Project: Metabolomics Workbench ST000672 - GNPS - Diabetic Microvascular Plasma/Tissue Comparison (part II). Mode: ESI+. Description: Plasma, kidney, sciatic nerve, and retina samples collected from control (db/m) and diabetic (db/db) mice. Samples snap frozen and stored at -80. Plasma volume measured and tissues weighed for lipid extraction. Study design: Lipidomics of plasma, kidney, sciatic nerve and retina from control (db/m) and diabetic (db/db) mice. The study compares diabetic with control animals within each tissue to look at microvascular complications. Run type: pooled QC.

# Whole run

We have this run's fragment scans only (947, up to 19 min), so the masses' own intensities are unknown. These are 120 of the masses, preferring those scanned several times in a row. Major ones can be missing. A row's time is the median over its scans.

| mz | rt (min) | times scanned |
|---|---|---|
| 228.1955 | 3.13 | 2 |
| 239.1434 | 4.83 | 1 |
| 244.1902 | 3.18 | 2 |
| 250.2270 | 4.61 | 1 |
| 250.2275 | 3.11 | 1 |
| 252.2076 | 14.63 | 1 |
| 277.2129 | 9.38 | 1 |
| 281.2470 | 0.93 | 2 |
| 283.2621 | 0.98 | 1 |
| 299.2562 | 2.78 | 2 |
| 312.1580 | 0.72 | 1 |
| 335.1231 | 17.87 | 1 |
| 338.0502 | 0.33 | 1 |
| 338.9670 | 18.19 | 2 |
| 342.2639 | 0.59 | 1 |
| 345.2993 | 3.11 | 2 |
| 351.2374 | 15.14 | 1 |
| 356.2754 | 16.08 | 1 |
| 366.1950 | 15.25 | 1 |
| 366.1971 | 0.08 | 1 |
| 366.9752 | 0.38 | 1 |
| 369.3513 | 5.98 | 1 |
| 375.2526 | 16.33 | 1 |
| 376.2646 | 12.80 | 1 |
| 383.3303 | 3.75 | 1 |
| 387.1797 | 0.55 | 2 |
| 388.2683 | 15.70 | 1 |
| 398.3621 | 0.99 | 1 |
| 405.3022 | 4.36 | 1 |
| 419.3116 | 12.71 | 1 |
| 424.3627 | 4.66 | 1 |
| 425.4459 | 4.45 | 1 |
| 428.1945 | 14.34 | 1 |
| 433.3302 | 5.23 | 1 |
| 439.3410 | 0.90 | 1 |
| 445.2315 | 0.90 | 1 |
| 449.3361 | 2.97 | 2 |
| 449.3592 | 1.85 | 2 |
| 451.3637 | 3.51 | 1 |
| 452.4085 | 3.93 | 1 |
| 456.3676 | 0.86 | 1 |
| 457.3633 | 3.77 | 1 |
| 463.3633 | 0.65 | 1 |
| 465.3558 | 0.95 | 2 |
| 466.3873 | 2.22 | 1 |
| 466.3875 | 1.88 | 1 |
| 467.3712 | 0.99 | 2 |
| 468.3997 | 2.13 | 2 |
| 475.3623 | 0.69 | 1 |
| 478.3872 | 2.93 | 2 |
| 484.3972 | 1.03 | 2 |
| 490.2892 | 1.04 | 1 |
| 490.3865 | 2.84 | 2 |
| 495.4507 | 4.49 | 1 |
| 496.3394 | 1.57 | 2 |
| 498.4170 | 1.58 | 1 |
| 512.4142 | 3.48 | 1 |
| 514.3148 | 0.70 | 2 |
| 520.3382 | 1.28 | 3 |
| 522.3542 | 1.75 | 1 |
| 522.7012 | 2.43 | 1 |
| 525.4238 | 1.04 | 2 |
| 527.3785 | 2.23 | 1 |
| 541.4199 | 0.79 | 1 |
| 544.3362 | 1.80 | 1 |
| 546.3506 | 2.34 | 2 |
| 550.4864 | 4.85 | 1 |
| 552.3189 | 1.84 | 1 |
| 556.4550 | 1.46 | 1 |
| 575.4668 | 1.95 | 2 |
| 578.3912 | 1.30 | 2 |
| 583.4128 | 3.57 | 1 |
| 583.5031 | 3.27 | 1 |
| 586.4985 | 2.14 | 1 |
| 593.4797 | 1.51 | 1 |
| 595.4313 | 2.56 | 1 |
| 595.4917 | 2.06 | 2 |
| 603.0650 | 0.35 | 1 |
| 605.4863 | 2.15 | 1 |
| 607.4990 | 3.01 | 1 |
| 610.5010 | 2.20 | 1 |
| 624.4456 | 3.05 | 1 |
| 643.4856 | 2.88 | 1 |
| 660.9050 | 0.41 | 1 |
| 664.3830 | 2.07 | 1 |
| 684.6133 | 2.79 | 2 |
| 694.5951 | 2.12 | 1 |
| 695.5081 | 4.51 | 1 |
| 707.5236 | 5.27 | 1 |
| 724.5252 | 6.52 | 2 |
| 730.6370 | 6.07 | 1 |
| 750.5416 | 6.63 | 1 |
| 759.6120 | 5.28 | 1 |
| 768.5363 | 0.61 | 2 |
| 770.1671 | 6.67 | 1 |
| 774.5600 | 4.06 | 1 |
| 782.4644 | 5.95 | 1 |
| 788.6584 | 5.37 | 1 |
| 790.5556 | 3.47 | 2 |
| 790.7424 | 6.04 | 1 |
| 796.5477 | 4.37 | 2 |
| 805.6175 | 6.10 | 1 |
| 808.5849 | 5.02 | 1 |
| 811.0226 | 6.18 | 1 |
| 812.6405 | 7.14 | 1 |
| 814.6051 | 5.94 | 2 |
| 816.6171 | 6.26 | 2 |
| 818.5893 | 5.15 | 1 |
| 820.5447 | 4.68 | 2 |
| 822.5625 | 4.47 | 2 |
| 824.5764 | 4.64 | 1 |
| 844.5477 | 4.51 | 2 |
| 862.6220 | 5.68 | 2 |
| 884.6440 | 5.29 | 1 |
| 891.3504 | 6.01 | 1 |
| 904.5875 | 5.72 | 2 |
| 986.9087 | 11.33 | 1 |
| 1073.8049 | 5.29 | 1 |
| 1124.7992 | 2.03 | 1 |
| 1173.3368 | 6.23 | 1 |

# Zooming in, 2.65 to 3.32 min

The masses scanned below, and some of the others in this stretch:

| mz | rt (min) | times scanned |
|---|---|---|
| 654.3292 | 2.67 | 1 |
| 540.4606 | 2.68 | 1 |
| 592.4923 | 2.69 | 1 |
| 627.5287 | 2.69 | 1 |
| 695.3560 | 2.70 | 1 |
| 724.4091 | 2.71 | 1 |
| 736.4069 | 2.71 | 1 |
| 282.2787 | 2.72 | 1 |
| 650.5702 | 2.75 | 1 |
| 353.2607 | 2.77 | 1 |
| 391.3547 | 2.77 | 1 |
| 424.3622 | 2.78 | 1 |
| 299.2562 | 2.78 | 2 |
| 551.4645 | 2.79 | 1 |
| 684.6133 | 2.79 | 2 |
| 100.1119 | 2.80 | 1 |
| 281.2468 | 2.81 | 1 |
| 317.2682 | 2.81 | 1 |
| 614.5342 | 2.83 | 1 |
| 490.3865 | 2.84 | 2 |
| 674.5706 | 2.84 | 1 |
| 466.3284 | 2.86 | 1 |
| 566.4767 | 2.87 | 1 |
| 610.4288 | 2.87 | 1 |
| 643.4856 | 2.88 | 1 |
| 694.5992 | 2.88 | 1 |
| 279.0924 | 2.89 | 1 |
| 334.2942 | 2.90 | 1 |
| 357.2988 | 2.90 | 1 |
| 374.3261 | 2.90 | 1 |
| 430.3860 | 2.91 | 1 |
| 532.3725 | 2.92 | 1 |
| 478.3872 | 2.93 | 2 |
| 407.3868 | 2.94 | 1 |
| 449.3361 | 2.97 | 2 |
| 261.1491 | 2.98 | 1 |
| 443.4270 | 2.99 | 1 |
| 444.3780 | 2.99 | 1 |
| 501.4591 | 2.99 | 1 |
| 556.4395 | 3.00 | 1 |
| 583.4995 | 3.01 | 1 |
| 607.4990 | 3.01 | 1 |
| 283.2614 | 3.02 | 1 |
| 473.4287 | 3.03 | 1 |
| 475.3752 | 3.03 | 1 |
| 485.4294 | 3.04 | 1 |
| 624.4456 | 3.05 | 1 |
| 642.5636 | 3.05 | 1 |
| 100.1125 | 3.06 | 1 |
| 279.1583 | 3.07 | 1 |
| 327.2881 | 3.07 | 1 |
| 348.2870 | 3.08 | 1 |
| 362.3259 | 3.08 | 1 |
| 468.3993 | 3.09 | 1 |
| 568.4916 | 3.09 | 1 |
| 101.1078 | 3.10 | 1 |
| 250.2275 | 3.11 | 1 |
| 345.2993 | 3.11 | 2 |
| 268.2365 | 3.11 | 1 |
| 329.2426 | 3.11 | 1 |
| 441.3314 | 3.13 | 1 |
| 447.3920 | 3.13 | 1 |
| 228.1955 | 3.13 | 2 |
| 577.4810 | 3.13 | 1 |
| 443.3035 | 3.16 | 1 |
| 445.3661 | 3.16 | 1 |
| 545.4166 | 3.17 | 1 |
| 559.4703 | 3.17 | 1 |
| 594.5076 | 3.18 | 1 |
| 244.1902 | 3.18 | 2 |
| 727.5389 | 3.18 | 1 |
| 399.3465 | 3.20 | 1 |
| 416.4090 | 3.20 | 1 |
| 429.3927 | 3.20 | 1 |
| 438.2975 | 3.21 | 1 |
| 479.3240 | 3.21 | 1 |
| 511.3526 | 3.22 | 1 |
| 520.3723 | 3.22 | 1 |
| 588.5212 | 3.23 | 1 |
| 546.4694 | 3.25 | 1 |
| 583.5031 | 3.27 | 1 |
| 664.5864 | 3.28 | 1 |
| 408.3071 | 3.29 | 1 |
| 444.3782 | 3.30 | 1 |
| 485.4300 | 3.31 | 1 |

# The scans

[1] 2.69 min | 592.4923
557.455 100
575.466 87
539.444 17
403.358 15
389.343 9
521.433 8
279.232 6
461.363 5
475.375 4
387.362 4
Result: C36H66NO5+; most likely C36H62O5 as [M+NH4]+. No structure assigned. Confidence 0.93.
Peak assignments:
- 279.232 C18H31O2+
- 387.362 C27H47O+
- 389.343 C26H45O2+
- 403.358 C27H47O2+
- 461.363 C29H49O4+
- 521.433 C36H57O2+
- 557.455 C36H61O4+ (H2O + NH3 lost)
- 575.466 C36H63O5+ (NH3 lost)

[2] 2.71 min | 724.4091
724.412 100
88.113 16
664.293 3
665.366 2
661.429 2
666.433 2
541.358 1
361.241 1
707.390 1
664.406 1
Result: Low-mass fragments fit 88.113 C5H14N+.

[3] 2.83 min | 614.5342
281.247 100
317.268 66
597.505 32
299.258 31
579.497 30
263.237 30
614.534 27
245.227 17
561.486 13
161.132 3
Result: C36H72NO6+; most likely C36H68O6 as [M+NH4]+. No structure assigned. Confidence 0.91.
Peak assignments:
- 245.227 C18H29+
- 263.237 C18H31O+
- 281.247 C18H33O2+
- 299.258 C18H35O3+
- 317.268 C18H37O4+
- 561.486 C36H65O4+ (2 H2O + NH3 lost)
- 579.497 C36H67O5+ (H2O + NH3 lost)
- 614.534 precursor

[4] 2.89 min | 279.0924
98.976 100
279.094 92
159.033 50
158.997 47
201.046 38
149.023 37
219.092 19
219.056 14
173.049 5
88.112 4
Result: The ion is C18H16OP+. Much of the strong signal is not assigned to this ion.

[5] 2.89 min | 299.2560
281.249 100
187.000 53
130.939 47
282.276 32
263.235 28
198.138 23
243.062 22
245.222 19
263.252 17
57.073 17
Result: Precursor loses 2 H2O to 263.235.

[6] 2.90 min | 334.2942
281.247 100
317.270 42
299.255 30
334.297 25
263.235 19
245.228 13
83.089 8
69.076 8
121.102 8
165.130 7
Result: Likely 9,10-Dihydroxystearic acid, CCCCCCCCC(O)C(O)CCCCCCCC(=O)O or a close isomer (C18H36O4, [M+NH4]+). Confidence 0.71. Class: Fatty Acyls.
Peak assignments:
- 121.102 C9H13+
- 245.228 C18H29+
- 281.247 C18H33O2+ (2 H2O + NH3 lost)
- 317.270 C18H37O4+ (NH3 lost)
- 334.297 precursor

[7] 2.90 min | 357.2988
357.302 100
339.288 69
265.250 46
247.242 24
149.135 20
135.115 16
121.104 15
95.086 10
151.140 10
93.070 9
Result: The ion is C21H41O4+. This ion alone may not settle the call.

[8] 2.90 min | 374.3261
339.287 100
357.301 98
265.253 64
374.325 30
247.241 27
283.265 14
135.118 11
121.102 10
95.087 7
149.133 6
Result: The ion is C21H44NO4+. Confidence 1.00. Class: Glycerolipids.
Peak assignments:
- 121.102 C9H13+
- 135.118 C10H15+
- 149.133 C11H17+
- 265.253 C18H33O+
- 283.265 C18H35O2+ (C3H9NO2 lost)
- 357.301 C21H41O4+ (NH3 lost)
- 374.325 precursor

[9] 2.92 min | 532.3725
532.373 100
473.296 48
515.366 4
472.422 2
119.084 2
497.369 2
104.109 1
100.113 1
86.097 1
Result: Tentative composition C26H56NNaO6P+. This spectrum alone may not be enough to confirm it.

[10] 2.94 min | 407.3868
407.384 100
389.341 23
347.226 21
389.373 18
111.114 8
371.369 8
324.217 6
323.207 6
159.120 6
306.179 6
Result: Precursor loses 2 H2O to 371.369.

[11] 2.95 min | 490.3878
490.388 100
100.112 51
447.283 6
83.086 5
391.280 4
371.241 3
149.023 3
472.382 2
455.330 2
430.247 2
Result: Candidate ion formulas, none certain: C30H52NO4+ 0.55. Top candidate: [M+H]+ of C30H51NO4. If C30H52NO4+: peaks explained: 149.023 C8H5O3+, 100.112 C6H14N+, 83.086 C6H11+.

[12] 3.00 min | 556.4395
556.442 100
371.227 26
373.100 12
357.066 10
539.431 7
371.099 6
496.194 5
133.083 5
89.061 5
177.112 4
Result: C28H62NO9+; most likely C28H58O9 as [M+NH4]+. No structure assigned.

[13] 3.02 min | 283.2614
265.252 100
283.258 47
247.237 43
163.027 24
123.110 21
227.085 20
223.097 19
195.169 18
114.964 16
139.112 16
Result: Tentative composition C18H35O2+.

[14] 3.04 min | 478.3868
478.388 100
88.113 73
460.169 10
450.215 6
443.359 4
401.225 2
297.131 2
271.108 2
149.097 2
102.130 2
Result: Low-mass fragments fit 88.113 C5H14N+. Candidate ion formulas, none certain: C29H52NO4+ 0.48.

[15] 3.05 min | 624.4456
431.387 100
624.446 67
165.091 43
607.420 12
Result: C35H62NO8+; most likely C35H58O8 as [M+NH4]+. No structure assigned. Confidence 1.00. Class: Prenol lipids.
Peak assignments:
- 165.091 C10H13O2+
- 431.387 C29H51O2+
- 607.420 C35H59O8+ (NH3 lost)
- 624.446 precursor
Candidates for C35H58O8 [M+NH4]+, with the chance of each:
- Cc1c(C)c2c(c(C)c1OC1OC(C(=O)O)C(O)C(O)C1O)CCC(C)(CCCC(C)CCCC(C)CCCC(C)C)O2 (in silico), p=23%
- other, p=77%

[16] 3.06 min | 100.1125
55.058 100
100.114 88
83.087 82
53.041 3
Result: The ion is C6H14N+.

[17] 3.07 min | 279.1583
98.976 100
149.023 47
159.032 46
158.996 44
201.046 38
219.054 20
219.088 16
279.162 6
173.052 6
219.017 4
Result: Probably not a sample metabolite as such: calcium adduct ion, CaC10H27N2O4+. Confidence 0.73.

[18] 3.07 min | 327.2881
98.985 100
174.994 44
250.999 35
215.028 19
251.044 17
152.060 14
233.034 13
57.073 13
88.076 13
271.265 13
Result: Low-mass fragments fit 88.076 C4H10NO+.

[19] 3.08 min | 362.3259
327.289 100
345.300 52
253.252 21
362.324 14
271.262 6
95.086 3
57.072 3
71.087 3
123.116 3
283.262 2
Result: Likely the lipid MG 17:0 (C20H40O4, [M+NH4]+). Confidence 0.83.
Peak assignments:
- 253.252 C17H33O+
- 327.289 C20H39O3+ (H2O + NH3 lost)
- 345.300 C20H41O4+ (NH3 lost)
- 362.324 precursor

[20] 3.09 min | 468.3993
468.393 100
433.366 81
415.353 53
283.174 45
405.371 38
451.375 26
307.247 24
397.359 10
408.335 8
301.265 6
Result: Precursor loses NH3 to 451.375, H2O + NH3 to 433.366.

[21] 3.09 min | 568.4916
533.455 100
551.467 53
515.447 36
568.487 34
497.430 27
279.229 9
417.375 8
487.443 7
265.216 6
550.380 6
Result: Tentative composition C34H66NO5+. Confidence 0.58.
Peak assignments:
- 265.216 C17H29O2+
- 515.447 C34H59O3+ (2 H2O + NH3 lost)
- 533.455 C34H61O4+ (H2O + NH3 lost)
- 551.467 C34H63O5+ (NH3 lost)

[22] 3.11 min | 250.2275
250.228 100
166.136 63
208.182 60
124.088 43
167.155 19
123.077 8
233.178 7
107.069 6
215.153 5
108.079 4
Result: Precursor loses C3H6 to 208.182. Low-mass fragments fit 167.155 C10H19N2+.

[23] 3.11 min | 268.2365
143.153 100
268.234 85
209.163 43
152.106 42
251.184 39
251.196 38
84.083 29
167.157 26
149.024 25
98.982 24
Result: Precursor loses C3H9N to 209.163.

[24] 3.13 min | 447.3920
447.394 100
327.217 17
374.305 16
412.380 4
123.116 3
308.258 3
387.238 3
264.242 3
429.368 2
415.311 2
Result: Tentative composition C28H51N2O2+.

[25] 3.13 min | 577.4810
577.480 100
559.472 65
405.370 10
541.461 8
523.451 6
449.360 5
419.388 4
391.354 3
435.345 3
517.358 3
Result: Tentative composition C36H65O5+. Confidence 0.56.
Peak assignments:
- 419.388 C28H51O2+
- 435.345 C27H47O4+
- 523.451 C36H59O2+ (3 H2O lost)
- 541.461 C36H61O3+ (2 H2O lost)
- 559.472 C36H63O4+ (H2O lost)
- 577.480 precursor

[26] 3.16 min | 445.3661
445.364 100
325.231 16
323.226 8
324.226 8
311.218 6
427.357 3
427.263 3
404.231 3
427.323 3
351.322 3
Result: Precursor loses H2O to 427.357.

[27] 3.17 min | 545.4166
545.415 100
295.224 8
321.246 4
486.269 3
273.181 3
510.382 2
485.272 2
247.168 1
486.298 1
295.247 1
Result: Precursor loses H2O + NH3 to 510.382.

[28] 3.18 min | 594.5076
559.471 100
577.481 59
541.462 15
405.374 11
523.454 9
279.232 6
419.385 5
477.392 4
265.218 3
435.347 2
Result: C36H68NO5+; most likely C36H64O5 as [M+NH4]+. No structure assigned. Confidence 0.87.
Peak assignments:
- 279.232 C18H31O2+
- 405.374 C27H49O2+
- 477.392 C30H53O4+
- 523.454 C36H59O2+
- 541.462 C36H61O3+ (2 H2O + NH3 lost)
- 559.471 C36H63O4+ (H2O + NH3 lost)
- 577.481 C36H65O5+ (NH3 lost)

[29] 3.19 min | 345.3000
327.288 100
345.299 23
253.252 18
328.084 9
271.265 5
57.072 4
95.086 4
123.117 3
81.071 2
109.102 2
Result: Comes out with scan 19, and the two masses fit one molecule, C20H40O4, as [M+NH4]+ there and [M+H]+ here. A weak lead: MG 17:0, C20H40O4, [M+H]+. Confidence 0.62.
Peak assignments:
- 253.252 C17H33O+ (C3H8O3 lost)
- 271.265 C17H35O2+ (C3H6O2 lost)
- 327.288 C20H39O3+ (H2O lost)
- 345.299 precursor

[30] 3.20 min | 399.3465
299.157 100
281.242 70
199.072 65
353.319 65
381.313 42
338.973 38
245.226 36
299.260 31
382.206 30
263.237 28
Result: No confident match or formula.

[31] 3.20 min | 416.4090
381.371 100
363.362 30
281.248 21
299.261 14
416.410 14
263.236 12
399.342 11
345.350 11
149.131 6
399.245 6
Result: C25H54NO3+; most likely C25H50O3 as [M+NH4]+. No structure assigned. Confidence 0.95. Class: Fatty Acyls.
Peak assignments:
- 345.350 C25H45+
- 363.362 C25H47O+ (2 H2O + NH3 lost)
- 381.371 C25H49O2+ (H2O + NH3 lost)
- 416.410 precursor
Candidates for C25H50O3 [M+NH4]+, with the chance of each:
- 17-hydroxypentacosanoic acid, CCCCCCCCC(O)CCCCCCCCCCCCCCCC(=O)O, p=7%
- 13-hydroxypentacosanoic acid, CCCCCCCCCCCCC(O)CCCCCCCCCCCC(=O)O (in silico), p=7%
- 16-hydroxypentacosanoic acid, CCCCCCCCCC(O)CCCCCCCCCCCCCCC(=O)O, p=6%
- 18-hydroxypentacosanoic acid, CCCCCCCC(O)CCCCCCCCCCCCCCCCC(=O)O, p=5%
- 15-Hydroxy-pentacosanoic acid, CCCCCCCCCCC(O)CCCCCCCCCCCCCC(=O)O, p=5%
- other, p=70%

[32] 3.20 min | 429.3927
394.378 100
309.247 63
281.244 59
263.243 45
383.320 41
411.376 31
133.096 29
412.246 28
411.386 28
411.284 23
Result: Tentative composition C26H53O4+.

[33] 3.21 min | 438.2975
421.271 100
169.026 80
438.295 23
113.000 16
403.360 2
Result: Candidate ion formulas, none certain: C21H45NO6P+ 0.69. If C21H45NO6P+: fragments: 421.271 C21H42O6P+, 169.026 C4H10O5P+, 113.000 CH6O4P+.

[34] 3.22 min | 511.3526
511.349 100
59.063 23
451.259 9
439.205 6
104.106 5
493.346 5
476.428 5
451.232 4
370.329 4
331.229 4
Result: Precursor loses H2O to 493.346. Low-mass fragments fit 104.106 C5H14NO+.

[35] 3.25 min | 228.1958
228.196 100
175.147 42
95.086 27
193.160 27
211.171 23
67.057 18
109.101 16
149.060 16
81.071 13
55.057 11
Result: The ion is C13H26NO2+.

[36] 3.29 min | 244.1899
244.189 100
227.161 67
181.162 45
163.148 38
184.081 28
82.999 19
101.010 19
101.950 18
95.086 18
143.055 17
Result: Low-mass fragments fit 95.086 C7H11+.

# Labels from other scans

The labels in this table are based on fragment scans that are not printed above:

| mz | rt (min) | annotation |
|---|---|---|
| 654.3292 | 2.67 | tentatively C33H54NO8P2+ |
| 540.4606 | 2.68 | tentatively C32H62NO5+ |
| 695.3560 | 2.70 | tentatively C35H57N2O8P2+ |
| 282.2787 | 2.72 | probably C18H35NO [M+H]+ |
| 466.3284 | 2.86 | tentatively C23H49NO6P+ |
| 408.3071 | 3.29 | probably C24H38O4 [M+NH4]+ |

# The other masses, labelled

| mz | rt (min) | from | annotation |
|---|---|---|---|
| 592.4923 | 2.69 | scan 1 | probably C36H62O5 [M+NH4]+ |
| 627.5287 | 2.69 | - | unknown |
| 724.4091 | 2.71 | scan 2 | unknown |
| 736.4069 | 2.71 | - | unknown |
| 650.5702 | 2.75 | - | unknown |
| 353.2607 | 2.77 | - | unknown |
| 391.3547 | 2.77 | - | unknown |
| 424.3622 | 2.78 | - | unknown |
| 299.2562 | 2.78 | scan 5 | unknown |
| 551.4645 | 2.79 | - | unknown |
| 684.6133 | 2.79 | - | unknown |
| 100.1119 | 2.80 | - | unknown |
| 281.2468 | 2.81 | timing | probably [M+H-2H2O]+ of the molecule that gives 334.2942 (likely 9,10-Dihydroxystearic acid or an isomer) |
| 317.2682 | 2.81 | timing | probably [M+H]+ of the molecule that gives 334.2942 (likely 9,10-Dihydroxystearic acid or an isomer) |
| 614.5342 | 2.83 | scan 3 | probably C36H68O6 [M+NH4]+ |
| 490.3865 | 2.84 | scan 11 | unknown |
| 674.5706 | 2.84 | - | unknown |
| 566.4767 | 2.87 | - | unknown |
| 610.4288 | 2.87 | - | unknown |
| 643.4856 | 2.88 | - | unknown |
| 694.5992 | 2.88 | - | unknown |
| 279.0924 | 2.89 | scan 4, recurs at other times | probably C18H16OP+ (the spectrum may be mixed) (perhaps background, or a peak's tail) |
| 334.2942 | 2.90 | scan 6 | likely 9,10-Dihydroxystearic acid or an isomer, C18H36O4 [M+NH4]+ |
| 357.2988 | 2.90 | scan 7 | probably C21H41O4+ |
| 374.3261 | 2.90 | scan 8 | C21H44NO4+ |
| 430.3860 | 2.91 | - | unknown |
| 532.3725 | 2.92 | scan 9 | tentatively C26H56NNaO6P+ |
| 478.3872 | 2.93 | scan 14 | unknown |
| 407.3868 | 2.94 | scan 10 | unknown |
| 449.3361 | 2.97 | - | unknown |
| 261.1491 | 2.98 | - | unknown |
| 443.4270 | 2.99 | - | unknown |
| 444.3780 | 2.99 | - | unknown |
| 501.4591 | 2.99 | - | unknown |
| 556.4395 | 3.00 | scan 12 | probably C28H58O9 [M+NH4]+ |
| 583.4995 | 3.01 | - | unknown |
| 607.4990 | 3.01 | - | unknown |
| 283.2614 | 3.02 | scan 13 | tentatively C18H35O2+ |
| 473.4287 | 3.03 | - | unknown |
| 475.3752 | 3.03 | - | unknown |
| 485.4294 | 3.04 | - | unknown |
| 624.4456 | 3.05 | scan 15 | probably C35H58O8 [M+NH4]+ |
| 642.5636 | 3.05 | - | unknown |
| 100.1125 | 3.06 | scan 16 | probably C6H14N+ |
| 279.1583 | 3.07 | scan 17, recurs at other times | probably a calcium adduct ion (perhaps background, or a peak's tail) |
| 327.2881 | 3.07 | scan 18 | unknown |
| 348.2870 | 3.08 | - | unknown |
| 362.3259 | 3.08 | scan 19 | likely MG 17:0, C20H40O4 [M+NH4]+ |
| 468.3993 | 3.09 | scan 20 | unknown |
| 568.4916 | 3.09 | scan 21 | tentatively C34H66NO5+ |
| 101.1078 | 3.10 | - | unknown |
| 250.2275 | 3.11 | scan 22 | unknown |
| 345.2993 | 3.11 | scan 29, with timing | probably [M+H]+ of the molecule that gives 362.3259 (likely MG 17:0) |
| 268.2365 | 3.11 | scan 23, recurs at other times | unknown (perhaps background, or a peak's tail) |
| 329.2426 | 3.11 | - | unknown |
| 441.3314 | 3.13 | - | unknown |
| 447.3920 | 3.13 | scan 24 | tentatively C28H51N2O2+ |
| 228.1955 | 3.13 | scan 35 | probably C13H26NO2+ |
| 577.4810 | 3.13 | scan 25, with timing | probably [M+H]+ of the molecule that gives 594.5076 (C36H64O5) |
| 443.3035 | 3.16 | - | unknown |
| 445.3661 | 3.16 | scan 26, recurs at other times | unknown (perhaps background, or a peak's tail) |
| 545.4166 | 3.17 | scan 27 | unknown |
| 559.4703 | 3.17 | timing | probably [M+H-H2O]+ of the molecule that gives 594.5076 (C36H64O5) |
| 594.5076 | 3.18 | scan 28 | probably C36H64O5 [M+NH4]+ |
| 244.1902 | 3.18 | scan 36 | unknown |
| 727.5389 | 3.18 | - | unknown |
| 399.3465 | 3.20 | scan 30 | unknown |
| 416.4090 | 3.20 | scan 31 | probably C25H50O3 [M+NH4]+ |
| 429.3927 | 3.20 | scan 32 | tentatively C26H53O4+ |
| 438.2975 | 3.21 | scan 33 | unknown |
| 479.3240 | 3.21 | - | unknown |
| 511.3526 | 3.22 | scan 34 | unknown |
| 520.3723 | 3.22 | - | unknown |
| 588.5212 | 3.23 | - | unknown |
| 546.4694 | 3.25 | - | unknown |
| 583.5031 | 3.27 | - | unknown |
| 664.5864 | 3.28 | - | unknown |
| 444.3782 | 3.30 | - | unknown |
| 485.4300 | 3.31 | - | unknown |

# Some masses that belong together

- At 2.90 min, 3 masses probably come from one molecule, likely 9,10-Dihydroxystearic acid or an isomer (C18H36O4): 334.2942 [M+NH4]+, 317.2682 [M+H]+ and 281.2468 [M+H-2H2O]+.
- At 3.08 min, 2 masses probably come from one molecule, likely MG 17:0 (C20H40O4): 362.3259 [M+NH4]+ and 345.2993 [M+H]+.
- At 3.18 min, 3 masses probably come from one molecule, C36H64O5: 594.5076 [M+NH4]+, 577.4810 [M+H]+ and 559.4703 [M+H-H2O]+.